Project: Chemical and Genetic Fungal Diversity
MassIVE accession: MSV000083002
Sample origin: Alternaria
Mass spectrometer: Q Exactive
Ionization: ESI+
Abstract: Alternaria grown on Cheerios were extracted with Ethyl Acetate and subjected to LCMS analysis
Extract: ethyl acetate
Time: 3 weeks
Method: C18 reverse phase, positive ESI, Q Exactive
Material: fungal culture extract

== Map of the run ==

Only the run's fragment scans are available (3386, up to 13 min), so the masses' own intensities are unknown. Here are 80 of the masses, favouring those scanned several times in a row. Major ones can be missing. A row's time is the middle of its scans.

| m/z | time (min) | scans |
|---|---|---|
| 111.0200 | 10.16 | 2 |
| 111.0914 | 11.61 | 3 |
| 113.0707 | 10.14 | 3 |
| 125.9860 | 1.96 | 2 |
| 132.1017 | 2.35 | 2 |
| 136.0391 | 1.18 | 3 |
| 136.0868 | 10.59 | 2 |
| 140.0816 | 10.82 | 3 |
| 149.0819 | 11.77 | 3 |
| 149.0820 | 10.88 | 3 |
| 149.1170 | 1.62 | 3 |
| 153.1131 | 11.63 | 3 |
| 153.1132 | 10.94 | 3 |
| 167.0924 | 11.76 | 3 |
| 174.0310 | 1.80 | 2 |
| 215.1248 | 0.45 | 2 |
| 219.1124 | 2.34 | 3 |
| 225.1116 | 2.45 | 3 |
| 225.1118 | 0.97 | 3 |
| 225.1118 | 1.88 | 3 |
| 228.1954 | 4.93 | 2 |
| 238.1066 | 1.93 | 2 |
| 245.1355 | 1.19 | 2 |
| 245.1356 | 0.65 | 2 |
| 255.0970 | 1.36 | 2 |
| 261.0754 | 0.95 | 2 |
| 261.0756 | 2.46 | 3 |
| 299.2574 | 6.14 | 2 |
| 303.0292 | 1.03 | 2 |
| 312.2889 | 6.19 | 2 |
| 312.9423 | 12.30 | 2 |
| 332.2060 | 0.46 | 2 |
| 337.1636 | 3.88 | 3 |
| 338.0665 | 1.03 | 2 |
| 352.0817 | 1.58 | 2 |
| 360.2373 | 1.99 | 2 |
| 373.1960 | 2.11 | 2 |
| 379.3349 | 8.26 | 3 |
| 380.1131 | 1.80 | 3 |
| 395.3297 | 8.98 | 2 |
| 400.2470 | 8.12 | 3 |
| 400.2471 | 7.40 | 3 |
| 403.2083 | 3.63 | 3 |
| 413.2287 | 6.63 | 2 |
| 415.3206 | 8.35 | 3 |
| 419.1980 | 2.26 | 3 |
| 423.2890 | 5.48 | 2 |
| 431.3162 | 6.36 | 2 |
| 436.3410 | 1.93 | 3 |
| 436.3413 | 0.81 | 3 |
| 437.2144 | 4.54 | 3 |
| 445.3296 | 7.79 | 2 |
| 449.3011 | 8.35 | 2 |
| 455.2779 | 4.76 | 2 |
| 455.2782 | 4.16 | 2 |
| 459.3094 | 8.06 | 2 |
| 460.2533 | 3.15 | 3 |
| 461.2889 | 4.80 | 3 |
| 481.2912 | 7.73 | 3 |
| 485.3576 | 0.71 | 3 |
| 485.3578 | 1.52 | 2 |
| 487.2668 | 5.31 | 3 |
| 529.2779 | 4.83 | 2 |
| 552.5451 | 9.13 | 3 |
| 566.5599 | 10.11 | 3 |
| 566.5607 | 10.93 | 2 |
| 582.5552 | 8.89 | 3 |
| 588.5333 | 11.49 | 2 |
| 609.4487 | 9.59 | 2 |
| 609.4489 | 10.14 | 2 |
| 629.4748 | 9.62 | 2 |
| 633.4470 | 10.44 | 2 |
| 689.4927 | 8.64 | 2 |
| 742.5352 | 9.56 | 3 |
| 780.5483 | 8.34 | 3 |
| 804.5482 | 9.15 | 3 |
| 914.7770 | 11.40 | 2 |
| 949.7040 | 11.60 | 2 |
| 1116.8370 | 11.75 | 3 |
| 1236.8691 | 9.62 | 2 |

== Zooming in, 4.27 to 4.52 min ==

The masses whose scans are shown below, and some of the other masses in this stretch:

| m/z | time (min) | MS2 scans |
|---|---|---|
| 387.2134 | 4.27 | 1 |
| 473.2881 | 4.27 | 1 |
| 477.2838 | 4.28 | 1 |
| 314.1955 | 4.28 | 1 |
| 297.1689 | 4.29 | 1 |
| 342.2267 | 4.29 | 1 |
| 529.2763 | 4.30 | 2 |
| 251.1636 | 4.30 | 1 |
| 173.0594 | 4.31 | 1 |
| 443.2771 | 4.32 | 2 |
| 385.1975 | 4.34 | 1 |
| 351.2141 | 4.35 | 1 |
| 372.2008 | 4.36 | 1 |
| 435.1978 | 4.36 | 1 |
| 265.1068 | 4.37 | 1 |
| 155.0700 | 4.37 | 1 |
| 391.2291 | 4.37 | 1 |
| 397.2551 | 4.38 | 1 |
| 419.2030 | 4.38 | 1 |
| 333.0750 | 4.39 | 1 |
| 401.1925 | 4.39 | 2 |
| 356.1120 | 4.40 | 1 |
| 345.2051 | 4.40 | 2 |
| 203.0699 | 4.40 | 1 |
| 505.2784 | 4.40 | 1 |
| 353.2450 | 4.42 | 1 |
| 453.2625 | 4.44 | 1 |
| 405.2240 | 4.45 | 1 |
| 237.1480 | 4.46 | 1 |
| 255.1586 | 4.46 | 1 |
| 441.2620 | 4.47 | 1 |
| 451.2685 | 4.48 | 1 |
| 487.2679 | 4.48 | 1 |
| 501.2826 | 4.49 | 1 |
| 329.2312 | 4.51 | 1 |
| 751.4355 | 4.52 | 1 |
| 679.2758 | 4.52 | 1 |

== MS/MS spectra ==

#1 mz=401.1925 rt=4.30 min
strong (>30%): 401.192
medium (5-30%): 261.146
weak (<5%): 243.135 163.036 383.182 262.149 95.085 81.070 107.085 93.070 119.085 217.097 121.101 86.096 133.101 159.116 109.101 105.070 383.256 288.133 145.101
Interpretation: Likely formula C21H30O6 ([M+Na]+, ion C21H30NaO6+).
Peaks:
- 81.070 C6H9+
- 93.070 C7H9+
- 95.085 C7H11+
- 105.070 C8H9+
- 107.085 C8H11+
- 109.101 C8H13+
- 119.085 C9H11+
- 145.101 C11H13+
- 159.116 C12H15+
- 163.036 C7H8NaO3+
- 243.135 C14H20NaO2+
- 261.146 C14H22NaO3+
- 383.182 C21H28NaO5+ loss of H2O
- 401.192 C21H30NaO6+ precursor

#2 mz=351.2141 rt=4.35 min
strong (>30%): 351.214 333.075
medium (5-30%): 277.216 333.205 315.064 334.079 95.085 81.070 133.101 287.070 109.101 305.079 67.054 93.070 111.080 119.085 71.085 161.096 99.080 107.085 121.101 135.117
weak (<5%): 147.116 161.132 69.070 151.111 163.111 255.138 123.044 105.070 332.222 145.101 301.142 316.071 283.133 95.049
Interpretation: Likely formula C18H32O5 ([M+Na]+, ion C18H32NaO5+).
Peaks:
- 67.054 C5H7+
- 69.070 C5H9+
- 71.085 C5H11+
- 81.070 C6H9+
- 93.070 C7H9+
- 95.049 C6H7O+
- 95.085 C7H11+
- 99.080 C6H11O+
- 105.070 C8H9+
- 107.085 C8H11+
- 109.101 C8H13+
- 111.080 C7H11O+
- 119.085 C9H11+
- 123.044 C7H7O2+
- 135.117 C10H15+
- 145.101 C11H13+
- 147.116 C11H15+
- 151.111 C10H15O+
- 161.096 C11H13O+
- 161.132 C12H17+
- 163.111 C11H15O+
- 277.216 C18H29O2+
- 351.214 C18H32NaO5+ precursor

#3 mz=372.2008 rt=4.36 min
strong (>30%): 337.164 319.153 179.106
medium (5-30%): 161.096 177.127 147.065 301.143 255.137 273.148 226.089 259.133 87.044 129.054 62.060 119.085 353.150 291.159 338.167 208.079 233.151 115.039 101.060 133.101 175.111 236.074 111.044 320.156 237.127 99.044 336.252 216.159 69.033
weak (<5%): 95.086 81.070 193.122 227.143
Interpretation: Likely formula C18H26O7 ([M+NH4]+, ion C18H30NO7+).
Peaks:
- 69.033 C4H5O+
- 81.070 C6H9+
- 87.044 C4H7O2+
- 95.086 C7H11+
- 99.044 C5H7O2+
- 101.060 C5H9O2+
- 111.044 C6H7O2+
- 115.039 C5H7O3+
- 119.085 C9H11+
- 129.054 C6H9O3+
- 147.065 C6H11O4+
- 161.096 C11H13O+
- 175.111 C12H15O+
- 177.127 C12H17O+
- 179.106 C11H15O2+
- 193.122 C12H17O2+
- 216.159 C11H22NO3+
- 227.143 C16H19O+
- 237.127 C17H17O+
- 255.137 C17H19O2+
- 259.133 C16H19O3+
- 273.148 C17H21O3+
- 291.159 C17H23O4+
- 301.143 C18H21O4+
- 319.153 C18H23O5+ loss of 2 H2O + NH3
- 337.164 C18H25O6+ loss of H2O + NH3

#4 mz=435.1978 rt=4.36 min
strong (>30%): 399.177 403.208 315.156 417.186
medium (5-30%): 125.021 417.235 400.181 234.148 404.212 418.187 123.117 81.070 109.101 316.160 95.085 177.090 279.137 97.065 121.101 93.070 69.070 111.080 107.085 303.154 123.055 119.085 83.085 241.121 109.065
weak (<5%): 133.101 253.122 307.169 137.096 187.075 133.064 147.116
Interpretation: Likely formula C21H32O8 ([M+Na]+, ion C21H32NaO8+).
Peaks:
- 69.070 C5H9+
- 81.070 C6H9+
- 83.085 C6H11+
- 93.070 C7H9+
- 95.085 C7H11+
- 97.065 C6H9O+
- 107.085 C8H11+
- 109.065 C7H9O+
- 109.101 C8H13+
- 111.080 C7H11O+
- 119.085 C9H11+
- 125.021 C4H6NaO3+
- 133.064 C9H9O+
- 137.096 C9H13O+
- 147.116 C11H15+
- 177.090 C11H13O2+
- 187.075 C12H11O2+
- 279.137 C19H19O2+
- 315.156 C17H24NaO4+
- 417.186 C21H30NaO7+ loss of H2O

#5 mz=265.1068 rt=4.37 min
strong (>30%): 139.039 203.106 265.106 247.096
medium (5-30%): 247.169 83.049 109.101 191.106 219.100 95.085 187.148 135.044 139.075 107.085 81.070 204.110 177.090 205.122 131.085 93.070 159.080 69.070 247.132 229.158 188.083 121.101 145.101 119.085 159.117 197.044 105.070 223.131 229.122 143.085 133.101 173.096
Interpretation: Ion formula C14H17O5+; adduct and structure open.
Peaks:
- 69.070 C5H9+
- 81.070 C6H9+
- 83.049 C5H7O+
- 93.070 C7H9+
- 95.085 C7H11+
- 105.070 C8H9+
- 107.085 C8H11+
- 109.101 C8H13+
- 119.085 C9H11+
- 131.085 C10H11+
- 135.044 C8H7O2+
- 139.039 C7H7O3+
- 139.075 C8H11O2+
- 143.085 C11H11+
- 145.101 C11H13+
- 159.080 C11H11O+
- 159.117 C12H15+
- 173.096 C12H13O+ loss of C2H4O4
- 177.090 C11H13O2+ loss of C3H4O3
- 191.106 C12H15O2+ loss of C2H2O3
- 197.044 C9H9O5+ loss of C5H8
- 203.106 C13H15O2+ loss of CH2O3
- 219.100 C13H15O3+ loss of CH2O2
- 247.096 C14H15O4+ loss of H2O
- 265.106 C14H17O5+ precursor

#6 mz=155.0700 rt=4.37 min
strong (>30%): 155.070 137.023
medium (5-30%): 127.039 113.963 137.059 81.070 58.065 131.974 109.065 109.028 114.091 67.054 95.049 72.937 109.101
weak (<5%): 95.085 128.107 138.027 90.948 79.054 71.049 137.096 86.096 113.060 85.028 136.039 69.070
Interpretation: Likely formula C8H10O3 ([M+H]+, ion C8H11O3+).

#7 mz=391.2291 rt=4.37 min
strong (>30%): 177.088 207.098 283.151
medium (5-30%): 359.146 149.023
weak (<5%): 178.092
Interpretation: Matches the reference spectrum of Hexa(methoxymethyl)melamine. Formula C15H30N6O6, ion [M+H]+, structure COCN(COC)c1nc(N(COC)COC)nc(N(COC)COC)n1.
Peaks:
- 177.088 C7H9N6+
- 207.098 C8H11N6O+

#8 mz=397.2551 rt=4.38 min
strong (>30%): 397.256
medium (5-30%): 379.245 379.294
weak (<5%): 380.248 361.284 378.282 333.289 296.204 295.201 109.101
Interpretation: Likely formula C20H38O6 ([M+Na]+, ion C20H38NaO6+).
Peaks:
- 109.101 C8H13+
- 379.245 C20H36NaO5+ loss of H2O
- 397.256 C20H38NaO6+ precursor

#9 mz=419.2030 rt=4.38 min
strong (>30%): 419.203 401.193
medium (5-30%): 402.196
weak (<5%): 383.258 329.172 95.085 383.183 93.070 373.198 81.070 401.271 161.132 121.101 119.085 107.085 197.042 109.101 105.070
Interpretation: Likely formula C21H32O7 ([M+Na]+, ion C21H32NaO7+). A better scan would help confirm this.
Peaks:
- 81.070 C6H9+
- 93.070 C7H9+
- 95.085 C7H11+
- 105.070 C8H9+
- 107.085 C8H11+
- 109.101 C8H13+
- 119.085 C9H11+
- 161.132 C12H17+
- 197.042 C7H10NaO5+
- 329.172 C18H26NaO4+ loss of C3H6O3
- 373.198 C20H30NaO5+ loss of CH2O2
- 401.193 C21H30NaO6+ loss of H2O
- 419.203 C21H32NaO7+ precursor

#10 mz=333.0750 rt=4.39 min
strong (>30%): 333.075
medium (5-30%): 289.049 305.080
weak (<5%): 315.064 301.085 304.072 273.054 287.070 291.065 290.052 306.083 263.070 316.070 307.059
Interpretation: Ion formula C20H13O5+; adduct and structure open.
Peaks:
- 263.070 C17H11O3+ loss of C3H2O2
- 287.070 C19H11O3+ loss of CH2O2
- 291.065 C18H11O4+ loss of C2H2O
- 304.072 C19H12O4+•
- 305.080 C19H13O4+ loss of CO
- 307.059 C18H11O5+ loss of C2H2
- 315.064 C20H11O4+ loss of H2O
- 333.075 C20H13O5+ precursor

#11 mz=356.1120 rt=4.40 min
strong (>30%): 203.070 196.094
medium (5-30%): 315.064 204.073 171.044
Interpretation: Ion formula C19H18NO6+; adduct and structure open.
Peaks:
- 171.044 C11H7O2+
- 203.070 C12H11O3+

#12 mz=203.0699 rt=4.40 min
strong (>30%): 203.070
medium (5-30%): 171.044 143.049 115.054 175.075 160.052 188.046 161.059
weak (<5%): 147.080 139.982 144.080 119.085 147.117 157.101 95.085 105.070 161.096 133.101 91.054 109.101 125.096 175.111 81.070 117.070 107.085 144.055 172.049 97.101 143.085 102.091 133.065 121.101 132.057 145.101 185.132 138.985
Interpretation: Ion formula C12H11O3+; adduct and structure open.
Peaks:
- 91.054 C7H7+
- 105.070 C8H9+ loss of C4H2O3
- 115.054 C9H7+ loss of C3H4O3
- 117.070 C9H9+ loss of C3H2O3
- 119.085 C9H11+ loss of C3O3
- 133.065 C9H9O+ loss of C3H2O2
- 143.049 C10H7O+ loss of C2H4O2
- 147.080 C10H11O+ loss of C2O2
- 160.052 C10H8O2+•
- 161.059 C10H9O2+ loss of C2H2O
- 171.044 C11H7O2+ loss of CH4O
- 175.075 C11H11O2+ loss of CO
- 188.046 C11H8O3+•
- 203.070 C12H11O3+ precursor

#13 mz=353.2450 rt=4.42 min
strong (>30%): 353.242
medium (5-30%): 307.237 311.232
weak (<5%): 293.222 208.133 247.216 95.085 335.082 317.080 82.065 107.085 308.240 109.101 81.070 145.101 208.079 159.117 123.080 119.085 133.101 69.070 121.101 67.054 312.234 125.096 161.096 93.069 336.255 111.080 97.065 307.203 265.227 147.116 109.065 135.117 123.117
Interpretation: Tentative composition C19H33N2O4+.
Peaks:
- 67.054 C5H7+
- 69.070 C5H9+
- 81.070 C6H9+
- 82.065 C5H8N+
- 93.069 C7H9+
- 95.085 C7H11+
- 97.065 C6H9O+
- 107.085 C8H11+
- 109.065 C7H9O+
- 109.101 C8H13+
- 111.080 C7H11O+
- 119.085 C9H11+
- 123.080 C8H11O+
- 125.096 C8H13O+
- 135.117 C10H15+
- 145.101 C11H13+
- 147.116 C11H15+
- 159.117 C12H15+
- 161.096 C11H13O+
- 208.133 C12H18NO2+
- 247.216 C16H27N2+
- 265.227 C16H29N2O+ loss of C3H4O3
- 293.222 C17H29N2O2+ loss of C2H4O2
- 307.237 C18H31N2O2+ loss of CH2O2
- 311.232 C17H31N2O3+ loss of C2H2O
- 353.242 C19H33N2O4+ precursor

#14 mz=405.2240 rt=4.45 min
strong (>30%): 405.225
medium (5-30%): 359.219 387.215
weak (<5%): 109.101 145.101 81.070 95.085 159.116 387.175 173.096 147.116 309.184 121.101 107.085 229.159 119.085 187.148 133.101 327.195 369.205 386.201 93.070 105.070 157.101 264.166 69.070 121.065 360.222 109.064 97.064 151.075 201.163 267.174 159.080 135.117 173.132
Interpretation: Tentative composition C21H34NaO6+. A better scan would help confirm this.
Peaks:
- 69.070 C5H9+
- 81.070 C6H9+
- 93.070 C7H9+
- 95.085 C7H11+
- 97.064 C6H9O+
- 105.070 C8H9+
- 107.085 C8H11+
- 109.064 C7H9O+
- 109.101 C8H13+
- 119.085 C9H11+
- 121.065 C8H9O+
- 135.117 C10H15+
- 145.101 C11H13+
- 147.116 C11H15+
- 151.075 C9H11O2+
- 157.101 C12H13+
- 159.080 C11H11O+
- 159.116 C12H15+
- 173.096 C12H13O+
- 173.132 C13H17+
- 187.148 C14H19+
- 201.163 C15H21+
- 229.159 C16H21O+
- 267.174 C19H23O+
- 309.184 C21H25O2+
- 327.195 C21H27O3+
- 359.219 C20H32NaO4+ loss of CH2O2
- 405.225 C21H34NaO6+ precursor

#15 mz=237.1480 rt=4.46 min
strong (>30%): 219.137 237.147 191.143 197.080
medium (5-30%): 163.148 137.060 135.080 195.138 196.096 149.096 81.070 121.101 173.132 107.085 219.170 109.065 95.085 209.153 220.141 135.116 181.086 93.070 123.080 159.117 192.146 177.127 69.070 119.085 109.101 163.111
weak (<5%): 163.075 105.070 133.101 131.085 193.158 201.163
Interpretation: Likely formula C14H20O3 ([M+H]+, ion C14H21O3+).
Peaks:
- 69.070 C5H9+
- 81.070 C6H9+
- 93.070 C7H9+
- 95.085 C7H11+
- 105.070 C8H9+
- 107.085 C8H11+
- 109.065 C7H9O+
- 109.101 C8H13+
- 119.085 C9H11+
- 123.080 C8H11O+
- 131.085 C10H11+
- 135.080 C9H11O+
- 135.116 C10H15+
- 137.060 C8H9O2+
- 149.096 C10H13O+ loss of C4H8O2
- 159.117 C12H15+ loss of C2H6O3
- 163.075 C10H11O2+ loss of C4H10O
- 163.111 C11H15O+ loss of C3H6O2
- 163.148 C12H19+ loss of C2H2O3
- 173.132 C13H17+ loss of CH2O2 + H2O
- 177.127 C12H17O+ loss of C2H4O2
- 181.086 C10H13O3+ loss of C4H8
- 191.143 C13H19O+ loss of CH2O2
- 193.158 C13H21O+ loss of CO2
- 195.138 C12H19O2+ loss of C2H2O
- 209.153 C13H21O2+ loss of CO
- 219.137 C14H19O2+ loss of H2O
- 237.147 C14H21O3+ precursor

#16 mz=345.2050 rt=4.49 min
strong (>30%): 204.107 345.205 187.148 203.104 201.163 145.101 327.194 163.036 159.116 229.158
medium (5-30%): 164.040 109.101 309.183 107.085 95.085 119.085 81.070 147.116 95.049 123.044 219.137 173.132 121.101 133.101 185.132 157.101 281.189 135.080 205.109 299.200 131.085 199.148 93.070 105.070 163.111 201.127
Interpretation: Ion formula C21H29O4+; adduct and structure open.
Peaks:
- 81.070 C6H9+
- 93.070 C7H9+
- 95.049 C6H7O+
- 95.085 C7H11+
- 105.070 C8H9+
- 107.085 C8H11+
- 109.101 C8H13+
- 119.085 C9H11+
- 123.044 C7H7O2+
- 131.085 C10H11+
- 135.080 C9H11O+
- 145.101 C11H13+
- 147.116 C11H15+
- 157.101 C12H13+
- 159.116 C12H15+
- 163.111 C11H15O+
- 173.132 C13H17+
- 185.132 C14H17+
- 187.148 C14H19+
- 199.148 C15H19+
- 201.127 C14H17O+
- 201.163 C15H21+
- 219.137 C14H19O2+
- 229.158 C16H21O+
- 281.189 C20H25O+ loss of CH2O2 + H2O
- 299.200 C20H27O2+ loss of CH2O2
- 309.183 C21H25O2+ loss of 2 H2O
- 327.194 C21H27O3+ loss of H2O
- 345.205 C21H29O4+ precursor
Chance of each structure:
- CC(C=O)=CCCC(C)C1=CCC2(C)OC3=C(CC12)C(=O)CCC3O as [M+H]+ (0.05)
- CC(C=O)=CCCC(C)C1=CCC(C)(O)C1CC1=C(O)CCC(O)C1=O as [M+H-H2O]+ (0.04)
- CC1CC2=C(CC3C(C)(CCC4C(C)(C)C=CC(=O)C43C)O2)C(=O)O1 as [M+H]+ (0.04)
- ACTG-toxin H, CC(C=O)=CCCC(C)C1=CCC2(C)OC3=C(CC12)C(=O)C(O)CC3 as [M+H]+ (0.03)
- none of these (0.84)

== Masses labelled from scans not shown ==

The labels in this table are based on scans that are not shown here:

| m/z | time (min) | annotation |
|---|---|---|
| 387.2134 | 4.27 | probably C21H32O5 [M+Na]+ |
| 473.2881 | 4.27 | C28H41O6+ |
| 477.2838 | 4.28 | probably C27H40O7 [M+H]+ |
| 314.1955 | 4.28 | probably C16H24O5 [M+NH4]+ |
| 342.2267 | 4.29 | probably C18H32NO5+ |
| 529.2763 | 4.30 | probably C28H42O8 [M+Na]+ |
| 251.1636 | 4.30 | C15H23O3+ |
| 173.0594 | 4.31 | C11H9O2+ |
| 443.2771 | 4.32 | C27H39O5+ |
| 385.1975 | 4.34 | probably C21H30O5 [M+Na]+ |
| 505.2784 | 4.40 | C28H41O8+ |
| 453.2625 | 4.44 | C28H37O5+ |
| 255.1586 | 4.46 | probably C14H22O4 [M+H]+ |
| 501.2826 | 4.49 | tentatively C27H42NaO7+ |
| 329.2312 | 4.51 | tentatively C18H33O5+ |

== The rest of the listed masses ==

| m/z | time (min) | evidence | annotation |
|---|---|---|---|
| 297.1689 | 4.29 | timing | probably [M+H]+ of the molecule that gives 314.1955 (C16H24O5) |
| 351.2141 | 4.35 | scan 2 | probably C18H32O5 [M+Na]+ |
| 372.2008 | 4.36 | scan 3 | probably C18H26O7 [M+NH4]+ |
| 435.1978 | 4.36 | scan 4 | probably C21H32O8 [M+Na]+ |
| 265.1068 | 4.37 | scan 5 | C14H17O5+ |
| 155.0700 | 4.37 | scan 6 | probably C8H10O3 [M+H]+ |
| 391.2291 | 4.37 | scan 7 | putatively Hexa(methoxymethyl)melamine, C15H30N6O6 [M+H]+, usually a lab contaminant |
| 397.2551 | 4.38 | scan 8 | probably C20H38O6 [M+Na]+ |
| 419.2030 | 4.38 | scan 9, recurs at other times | probably C21H32O7 [M+Na]+ (perhaps background, or a peak's tail) |
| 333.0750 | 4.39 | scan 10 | C20H13O5+ |
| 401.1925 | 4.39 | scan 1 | probably C21H30O6 [M+Na]+ |
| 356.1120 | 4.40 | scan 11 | C19H18NO6+ |
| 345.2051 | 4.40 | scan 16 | C21H29O4+ |
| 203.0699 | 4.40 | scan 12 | C12H11O3+ |
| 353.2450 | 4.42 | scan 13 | tentatively C19H33N2O4+ |
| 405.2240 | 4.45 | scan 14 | tentatively C21H34NaO6+ |
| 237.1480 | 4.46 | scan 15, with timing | probably [M+H-H2O]+ of the molecule that gives 255.1586 (C14H22O4) |
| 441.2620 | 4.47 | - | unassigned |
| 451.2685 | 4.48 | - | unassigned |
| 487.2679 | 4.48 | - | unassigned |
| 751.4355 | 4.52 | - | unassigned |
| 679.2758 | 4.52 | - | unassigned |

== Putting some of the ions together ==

- At 4.28 min, 2 masses probably come from one molecule, C16H24O5: 314.1955 [M+NH4]+ and 297.1689 [M+H]+.
- At 4.46 min, 2 masses probably come from one molecule, C14H22O4: 255.1586 [M+H]+ and 237.1480 [M+H-H2O]+.